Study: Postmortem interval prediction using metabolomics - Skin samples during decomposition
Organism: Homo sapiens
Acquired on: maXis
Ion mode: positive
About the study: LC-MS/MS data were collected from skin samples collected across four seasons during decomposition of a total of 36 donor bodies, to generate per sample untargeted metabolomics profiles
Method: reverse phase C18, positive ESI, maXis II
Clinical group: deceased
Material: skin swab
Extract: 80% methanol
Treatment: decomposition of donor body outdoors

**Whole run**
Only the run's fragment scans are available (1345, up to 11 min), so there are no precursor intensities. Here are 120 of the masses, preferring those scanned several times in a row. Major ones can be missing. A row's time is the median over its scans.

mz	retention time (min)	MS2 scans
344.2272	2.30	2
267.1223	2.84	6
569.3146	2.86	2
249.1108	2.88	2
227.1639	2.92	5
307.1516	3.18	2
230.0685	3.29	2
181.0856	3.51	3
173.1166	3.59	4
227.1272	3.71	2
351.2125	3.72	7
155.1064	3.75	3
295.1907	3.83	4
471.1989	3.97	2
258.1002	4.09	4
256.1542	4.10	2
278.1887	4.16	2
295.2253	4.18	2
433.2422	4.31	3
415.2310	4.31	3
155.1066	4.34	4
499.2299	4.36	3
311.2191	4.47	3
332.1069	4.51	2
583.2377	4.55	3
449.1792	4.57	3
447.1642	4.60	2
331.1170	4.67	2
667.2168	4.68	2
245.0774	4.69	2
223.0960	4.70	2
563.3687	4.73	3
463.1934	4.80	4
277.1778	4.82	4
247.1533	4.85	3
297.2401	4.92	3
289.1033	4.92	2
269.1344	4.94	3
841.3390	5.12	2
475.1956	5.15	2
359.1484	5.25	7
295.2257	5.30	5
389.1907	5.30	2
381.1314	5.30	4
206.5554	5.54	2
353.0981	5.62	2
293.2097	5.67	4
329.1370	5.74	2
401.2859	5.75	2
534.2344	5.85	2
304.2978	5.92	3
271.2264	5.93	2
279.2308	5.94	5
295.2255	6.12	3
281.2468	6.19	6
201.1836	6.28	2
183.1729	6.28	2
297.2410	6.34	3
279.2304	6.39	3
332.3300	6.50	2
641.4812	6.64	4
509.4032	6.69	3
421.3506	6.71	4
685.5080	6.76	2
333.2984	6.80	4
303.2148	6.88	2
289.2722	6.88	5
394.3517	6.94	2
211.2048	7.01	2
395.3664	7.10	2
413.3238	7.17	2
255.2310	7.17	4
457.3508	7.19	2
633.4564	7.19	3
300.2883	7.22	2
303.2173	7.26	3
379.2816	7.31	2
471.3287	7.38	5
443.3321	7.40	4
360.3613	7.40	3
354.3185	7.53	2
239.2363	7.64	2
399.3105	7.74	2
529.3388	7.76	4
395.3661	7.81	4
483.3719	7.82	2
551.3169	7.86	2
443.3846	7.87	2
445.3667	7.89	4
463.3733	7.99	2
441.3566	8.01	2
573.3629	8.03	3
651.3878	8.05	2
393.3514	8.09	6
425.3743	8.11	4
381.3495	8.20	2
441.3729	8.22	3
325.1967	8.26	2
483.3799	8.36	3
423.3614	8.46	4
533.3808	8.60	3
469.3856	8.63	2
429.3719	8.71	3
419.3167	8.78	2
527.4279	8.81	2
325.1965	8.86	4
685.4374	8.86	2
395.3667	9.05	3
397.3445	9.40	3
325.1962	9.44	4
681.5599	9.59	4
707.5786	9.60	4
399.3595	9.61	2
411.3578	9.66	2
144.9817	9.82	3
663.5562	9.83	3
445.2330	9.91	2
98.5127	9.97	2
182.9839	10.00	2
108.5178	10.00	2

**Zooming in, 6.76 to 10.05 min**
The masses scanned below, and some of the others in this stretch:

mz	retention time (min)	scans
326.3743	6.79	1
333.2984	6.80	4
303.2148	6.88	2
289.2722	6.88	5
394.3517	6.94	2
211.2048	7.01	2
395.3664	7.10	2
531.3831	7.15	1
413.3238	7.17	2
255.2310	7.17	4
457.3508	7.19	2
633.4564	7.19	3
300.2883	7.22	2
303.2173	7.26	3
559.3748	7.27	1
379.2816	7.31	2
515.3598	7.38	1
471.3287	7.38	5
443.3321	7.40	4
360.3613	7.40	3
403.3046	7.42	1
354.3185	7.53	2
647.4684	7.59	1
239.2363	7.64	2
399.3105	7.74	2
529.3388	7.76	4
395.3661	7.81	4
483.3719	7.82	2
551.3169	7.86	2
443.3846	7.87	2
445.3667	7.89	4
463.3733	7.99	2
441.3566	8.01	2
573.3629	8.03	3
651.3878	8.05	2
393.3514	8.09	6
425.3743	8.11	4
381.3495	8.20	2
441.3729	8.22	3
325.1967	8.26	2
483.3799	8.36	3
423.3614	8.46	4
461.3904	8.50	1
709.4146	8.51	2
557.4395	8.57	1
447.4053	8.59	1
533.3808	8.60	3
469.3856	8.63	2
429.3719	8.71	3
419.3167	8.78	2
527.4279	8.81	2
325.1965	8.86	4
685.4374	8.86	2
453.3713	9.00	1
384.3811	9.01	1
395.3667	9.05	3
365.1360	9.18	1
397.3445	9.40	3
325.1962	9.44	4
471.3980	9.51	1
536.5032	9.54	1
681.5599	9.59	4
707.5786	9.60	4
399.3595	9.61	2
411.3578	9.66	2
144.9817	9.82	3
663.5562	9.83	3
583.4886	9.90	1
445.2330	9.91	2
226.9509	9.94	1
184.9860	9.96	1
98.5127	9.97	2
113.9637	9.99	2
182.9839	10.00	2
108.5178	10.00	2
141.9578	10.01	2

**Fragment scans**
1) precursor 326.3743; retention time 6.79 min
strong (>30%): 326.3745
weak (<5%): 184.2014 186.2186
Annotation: Ion formula C22H48N+; adduct and structure open. A better scan would help confirm this.

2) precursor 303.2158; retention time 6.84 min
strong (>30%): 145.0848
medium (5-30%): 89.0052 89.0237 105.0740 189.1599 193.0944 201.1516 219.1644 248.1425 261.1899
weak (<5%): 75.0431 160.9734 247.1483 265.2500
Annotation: [M+H]+ of C16H30O5; best candidate, uncertain: dibutyl 2-butoxybutanedioate, CCCCOC(=O)CC(OCCCC)C(=O)OCCCC. A better scan would help confirm this.
Ranked candidates for C16H30O5 [M+H]+:
- dibutyl 2-butoxybutanedioate, CCCCOC(=O)CC(OCCCC)C(=O)OCCCC 0.67
- bis(2-methylpropyl) 2-(2-methylpropoxy)butanedioate, CC(C)COC(=O)CC(OCC(C)C)C(=O)OCC(C)C 0.03
- other 0.30
Peak formulas, by exact mass:
- 145.0848: C7H13O3+
- 89.0237: C3H5O3+
- 75.0431: C3H7O2+

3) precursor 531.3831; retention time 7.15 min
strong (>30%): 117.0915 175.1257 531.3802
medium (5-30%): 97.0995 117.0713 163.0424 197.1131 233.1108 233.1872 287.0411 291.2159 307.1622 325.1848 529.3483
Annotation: Small ions: 97.0995 C7H13+.

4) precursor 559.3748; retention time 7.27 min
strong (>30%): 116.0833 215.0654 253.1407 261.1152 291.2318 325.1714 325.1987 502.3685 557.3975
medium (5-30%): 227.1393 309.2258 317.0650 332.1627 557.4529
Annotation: No annotation.

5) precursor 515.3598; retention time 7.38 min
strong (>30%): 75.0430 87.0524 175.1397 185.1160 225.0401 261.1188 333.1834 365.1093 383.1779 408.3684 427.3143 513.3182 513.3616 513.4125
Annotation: Small ions: 75.0430 C3H7O2+.

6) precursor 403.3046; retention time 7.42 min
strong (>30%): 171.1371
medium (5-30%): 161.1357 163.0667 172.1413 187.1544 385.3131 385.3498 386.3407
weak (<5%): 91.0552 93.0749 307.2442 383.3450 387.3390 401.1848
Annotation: Tentatively Triethylene glycol bis(2-ethylhexanoate), CCCCC(CC)C(=O)OCCOCCOCCOC(=O)C(CC)CCCC or a related isomer (C22H42O6, [M+H]+).
Ranked candidates for C22H42O6 [M+H]+:
- Triethylene glycol bis(2-ethylhexanoate), CCCCC(CC)C(=O)OCCOCCOCCOC(=O)C(CC)CCCC 0.47
- CCCCC(CC)C(=O)OC(C)OCCOC(C)OC(=O)C(CC)CCCC 0.05
- CCCC(CCC)C(=O)OCCOCCOCCOC(=O)C(CCC)CCC (in silico) 0.03
- other 0.45
Peak formulas, by exact mass:
- 171.1371: C10H19O2+

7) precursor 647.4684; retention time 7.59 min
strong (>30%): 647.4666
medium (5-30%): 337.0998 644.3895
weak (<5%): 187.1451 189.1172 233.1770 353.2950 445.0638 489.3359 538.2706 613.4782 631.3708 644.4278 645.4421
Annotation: Losses from the precursor: H2S to 613.4782.

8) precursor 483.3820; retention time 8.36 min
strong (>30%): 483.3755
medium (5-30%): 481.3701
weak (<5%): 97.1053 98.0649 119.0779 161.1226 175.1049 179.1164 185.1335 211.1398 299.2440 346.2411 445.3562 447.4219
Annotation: Ion formula probably C30H52NaO3+. This ion alone may not settle the call.

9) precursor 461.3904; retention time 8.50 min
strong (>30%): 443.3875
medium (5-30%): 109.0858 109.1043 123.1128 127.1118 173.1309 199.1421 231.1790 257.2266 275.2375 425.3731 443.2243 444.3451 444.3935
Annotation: Losses from the precursor: 2 H2O to 425.3731.

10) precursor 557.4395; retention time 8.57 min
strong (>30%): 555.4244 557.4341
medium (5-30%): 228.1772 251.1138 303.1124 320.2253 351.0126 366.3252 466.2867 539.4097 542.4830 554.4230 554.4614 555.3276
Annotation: Ion formula probably C30H62NaO7+. This ion alone may not settle the call.

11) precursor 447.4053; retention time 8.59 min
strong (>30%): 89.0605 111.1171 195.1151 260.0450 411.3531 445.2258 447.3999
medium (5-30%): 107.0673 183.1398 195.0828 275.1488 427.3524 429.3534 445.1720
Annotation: Ion formula probably C26H55O5+. A better scan would help confirm this. Some main peaks are unassigned, so the spectrum may be mixed.

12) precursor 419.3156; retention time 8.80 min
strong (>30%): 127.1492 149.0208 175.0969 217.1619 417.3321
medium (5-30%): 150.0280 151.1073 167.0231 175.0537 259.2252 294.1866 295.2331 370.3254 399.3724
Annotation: Ion formula probably C26H43O4+. Some main peaks are unassigned, so the spectrum may be mixed.

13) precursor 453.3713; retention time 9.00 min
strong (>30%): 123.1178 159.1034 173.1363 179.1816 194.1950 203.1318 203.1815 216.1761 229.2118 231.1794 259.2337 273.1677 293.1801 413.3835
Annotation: Ion formula probably C31H49O2+. A better scan would help confirm this. Some main peaks are unassigned, so the spectrum may be mixed.

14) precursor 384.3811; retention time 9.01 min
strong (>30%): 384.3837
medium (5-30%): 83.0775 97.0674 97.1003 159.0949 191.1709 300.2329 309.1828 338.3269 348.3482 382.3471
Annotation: Ion formula probably C24H50NO2+. A better scan would help confirm this.

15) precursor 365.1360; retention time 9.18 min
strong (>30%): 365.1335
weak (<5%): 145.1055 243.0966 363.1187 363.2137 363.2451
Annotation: Ion formula C20H22NaO5+; adduct and structure open. This ion alone may not settle the call.

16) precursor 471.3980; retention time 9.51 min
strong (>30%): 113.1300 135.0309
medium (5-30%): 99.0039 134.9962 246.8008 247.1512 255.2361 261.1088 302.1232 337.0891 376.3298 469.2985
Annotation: Ion formula probably C28H55O5+. This ion alone may not settle the call. Some main peaks are unassigned, so the spectrum may be mixed.

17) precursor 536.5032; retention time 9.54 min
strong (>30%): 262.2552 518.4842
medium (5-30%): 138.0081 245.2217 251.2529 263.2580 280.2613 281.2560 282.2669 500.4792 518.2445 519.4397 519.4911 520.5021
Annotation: Likely the lipid Cer 34:2;O2 (C34H65NO3, [M+H]+). Some main peaks are unassigned, so the spectrum may be mixed.

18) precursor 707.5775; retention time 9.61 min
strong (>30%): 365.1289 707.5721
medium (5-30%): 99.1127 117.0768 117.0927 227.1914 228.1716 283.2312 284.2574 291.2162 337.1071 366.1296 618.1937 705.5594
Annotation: Small ions: 117.0927 C6H13O2+.

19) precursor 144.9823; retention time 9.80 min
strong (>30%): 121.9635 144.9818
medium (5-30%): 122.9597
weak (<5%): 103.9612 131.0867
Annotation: Ion formula probably C5H2N2NaS+. A better scan would help confirm this. Some main peaks are unassigned, so the spectrum may be mixed.

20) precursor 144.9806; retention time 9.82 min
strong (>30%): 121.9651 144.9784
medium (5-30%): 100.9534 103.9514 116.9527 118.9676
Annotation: Reads as iron adduct ion (FeC3H7NO2+). A better scan would help confirm this.

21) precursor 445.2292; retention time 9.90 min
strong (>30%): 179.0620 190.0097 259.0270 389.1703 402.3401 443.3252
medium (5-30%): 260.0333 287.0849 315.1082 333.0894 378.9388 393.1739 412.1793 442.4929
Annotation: Ion formula probably C20H39NaO7P+. A better scan would help confirm this.

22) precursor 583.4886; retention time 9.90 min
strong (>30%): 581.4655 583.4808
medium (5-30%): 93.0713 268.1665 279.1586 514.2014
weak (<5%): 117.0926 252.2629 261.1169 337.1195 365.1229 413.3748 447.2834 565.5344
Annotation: Small ions: 117.0926 C6H13O2+, 93.0713 C7H9+.

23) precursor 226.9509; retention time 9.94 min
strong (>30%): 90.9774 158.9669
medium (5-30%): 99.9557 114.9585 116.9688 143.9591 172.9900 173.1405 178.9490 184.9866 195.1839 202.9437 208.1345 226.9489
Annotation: Likely salt cluster ion.

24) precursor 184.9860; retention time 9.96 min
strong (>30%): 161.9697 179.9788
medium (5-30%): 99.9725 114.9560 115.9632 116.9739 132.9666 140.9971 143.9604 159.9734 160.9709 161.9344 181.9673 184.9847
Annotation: Likely inorganic or metal-containing ion. A better scan would help confirm this.

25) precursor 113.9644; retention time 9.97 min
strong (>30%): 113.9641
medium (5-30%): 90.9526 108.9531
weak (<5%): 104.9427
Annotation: Likely inorganic or metal-containing ion.

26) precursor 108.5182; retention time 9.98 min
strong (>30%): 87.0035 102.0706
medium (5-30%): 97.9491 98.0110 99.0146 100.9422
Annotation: Likely inorganic or metal-containing ion. A better scan would help confirm this.

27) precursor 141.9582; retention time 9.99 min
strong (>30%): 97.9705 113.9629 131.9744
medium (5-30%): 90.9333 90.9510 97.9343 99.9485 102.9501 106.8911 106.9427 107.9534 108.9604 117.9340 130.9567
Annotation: Likely inorganic or metal-containing ion. A better scan would help confirm this.

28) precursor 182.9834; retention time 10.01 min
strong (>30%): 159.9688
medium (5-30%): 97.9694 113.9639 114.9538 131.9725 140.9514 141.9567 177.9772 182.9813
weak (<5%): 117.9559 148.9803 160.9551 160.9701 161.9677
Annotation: Likely inorganic or metal-containing ion.

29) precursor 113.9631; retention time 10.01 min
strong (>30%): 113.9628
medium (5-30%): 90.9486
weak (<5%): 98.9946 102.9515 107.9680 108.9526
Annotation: Reads as iron adduct ion (FeC2H4NO+). A better scan would help confirm this.

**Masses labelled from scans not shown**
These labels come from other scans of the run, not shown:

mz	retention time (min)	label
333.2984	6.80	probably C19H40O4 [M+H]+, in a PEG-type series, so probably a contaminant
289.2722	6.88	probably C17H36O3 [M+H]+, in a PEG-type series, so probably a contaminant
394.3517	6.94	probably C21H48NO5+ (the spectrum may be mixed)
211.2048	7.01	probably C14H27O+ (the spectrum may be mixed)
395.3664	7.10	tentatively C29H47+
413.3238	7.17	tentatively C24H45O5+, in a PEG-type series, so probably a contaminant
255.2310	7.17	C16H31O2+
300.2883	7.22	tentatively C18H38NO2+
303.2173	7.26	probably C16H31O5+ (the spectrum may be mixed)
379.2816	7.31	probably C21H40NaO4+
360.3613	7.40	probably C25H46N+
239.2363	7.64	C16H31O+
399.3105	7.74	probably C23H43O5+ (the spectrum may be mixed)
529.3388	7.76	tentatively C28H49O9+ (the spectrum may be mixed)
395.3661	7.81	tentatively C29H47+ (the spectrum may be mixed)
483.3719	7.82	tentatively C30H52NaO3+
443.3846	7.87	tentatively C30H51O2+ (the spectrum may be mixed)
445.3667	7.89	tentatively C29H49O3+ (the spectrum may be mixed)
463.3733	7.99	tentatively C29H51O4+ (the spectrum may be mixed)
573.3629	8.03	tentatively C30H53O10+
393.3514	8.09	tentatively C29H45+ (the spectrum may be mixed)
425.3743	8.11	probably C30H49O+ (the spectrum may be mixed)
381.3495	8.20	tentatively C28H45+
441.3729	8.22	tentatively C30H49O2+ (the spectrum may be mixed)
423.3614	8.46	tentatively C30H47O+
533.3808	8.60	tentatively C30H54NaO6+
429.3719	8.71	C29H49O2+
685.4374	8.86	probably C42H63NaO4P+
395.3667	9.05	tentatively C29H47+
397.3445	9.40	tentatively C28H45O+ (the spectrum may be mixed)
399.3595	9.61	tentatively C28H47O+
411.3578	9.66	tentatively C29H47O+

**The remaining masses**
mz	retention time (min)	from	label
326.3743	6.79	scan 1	probably C22H48N+
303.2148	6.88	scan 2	tentatively dibutyl 2-butoxybutanedioate, C16H30O5 [M+H]+, usually a lab contaminant
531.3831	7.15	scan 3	unlabelled
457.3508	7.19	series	probably a PEG-type polymer or detergent, in a series 44.026 Da apart in neutral mass
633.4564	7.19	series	probably a PEG-type polymer or detergent, in a series 44.026 Da apart in neutral mass
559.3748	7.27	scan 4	unlabelled
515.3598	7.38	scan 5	unlabelled
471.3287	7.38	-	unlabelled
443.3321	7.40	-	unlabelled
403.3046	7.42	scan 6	tentatively Triethylene glycol bis(2-ethylhexanoate) or an isomer, C22H42O6 [M+H]+, usually a lab contaminant
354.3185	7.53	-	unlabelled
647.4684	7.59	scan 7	unlabelled
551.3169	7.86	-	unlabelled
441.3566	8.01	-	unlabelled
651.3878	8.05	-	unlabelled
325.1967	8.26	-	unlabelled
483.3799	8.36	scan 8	tentatively C30H52NaO3+
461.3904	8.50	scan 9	unlabelled
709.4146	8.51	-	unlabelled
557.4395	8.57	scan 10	tentatively C30H62NaO7+
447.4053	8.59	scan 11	tentatively C26H55O5+ (the spectrum may be mixed)
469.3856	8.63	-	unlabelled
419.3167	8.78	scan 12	tentatively C26H43O4+ (the spectrum may be mixed)
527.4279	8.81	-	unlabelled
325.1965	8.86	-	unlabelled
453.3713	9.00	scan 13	tentatively C31H49O2+ (the spectrum may be mixed)
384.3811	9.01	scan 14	tentatively C24H50NO2+
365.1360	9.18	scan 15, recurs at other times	probably C20H22NaO5+ (perhaps background, or a peak's tail)
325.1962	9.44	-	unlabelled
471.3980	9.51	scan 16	tentatively C28H55O5+ (the spectrum may be mixed)
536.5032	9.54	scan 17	likely Cer 34:2;O2, C34H65NO3 [M+H]+ (the spectrum may be mixed)
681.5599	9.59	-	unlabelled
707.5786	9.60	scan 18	unlabelled
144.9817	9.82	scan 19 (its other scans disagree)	tentatively C5H2N2NaS+ (the spectrum may be mixed)
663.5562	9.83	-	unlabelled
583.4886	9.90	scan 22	unlabelled
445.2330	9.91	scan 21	tentatively C20H39NaO7P+
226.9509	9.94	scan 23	probably a salt cluster ion
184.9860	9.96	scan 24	probably an inorganic or metal-containing ion
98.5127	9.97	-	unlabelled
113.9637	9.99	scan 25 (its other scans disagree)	probably an inorganic or metal-containing ion
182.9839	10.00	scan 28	probably an inorganic or metal-containing ion
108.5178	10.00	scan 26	probably an inorganic or metal-containing ion
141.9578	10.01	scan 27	probably an inorganic or metal-containing ion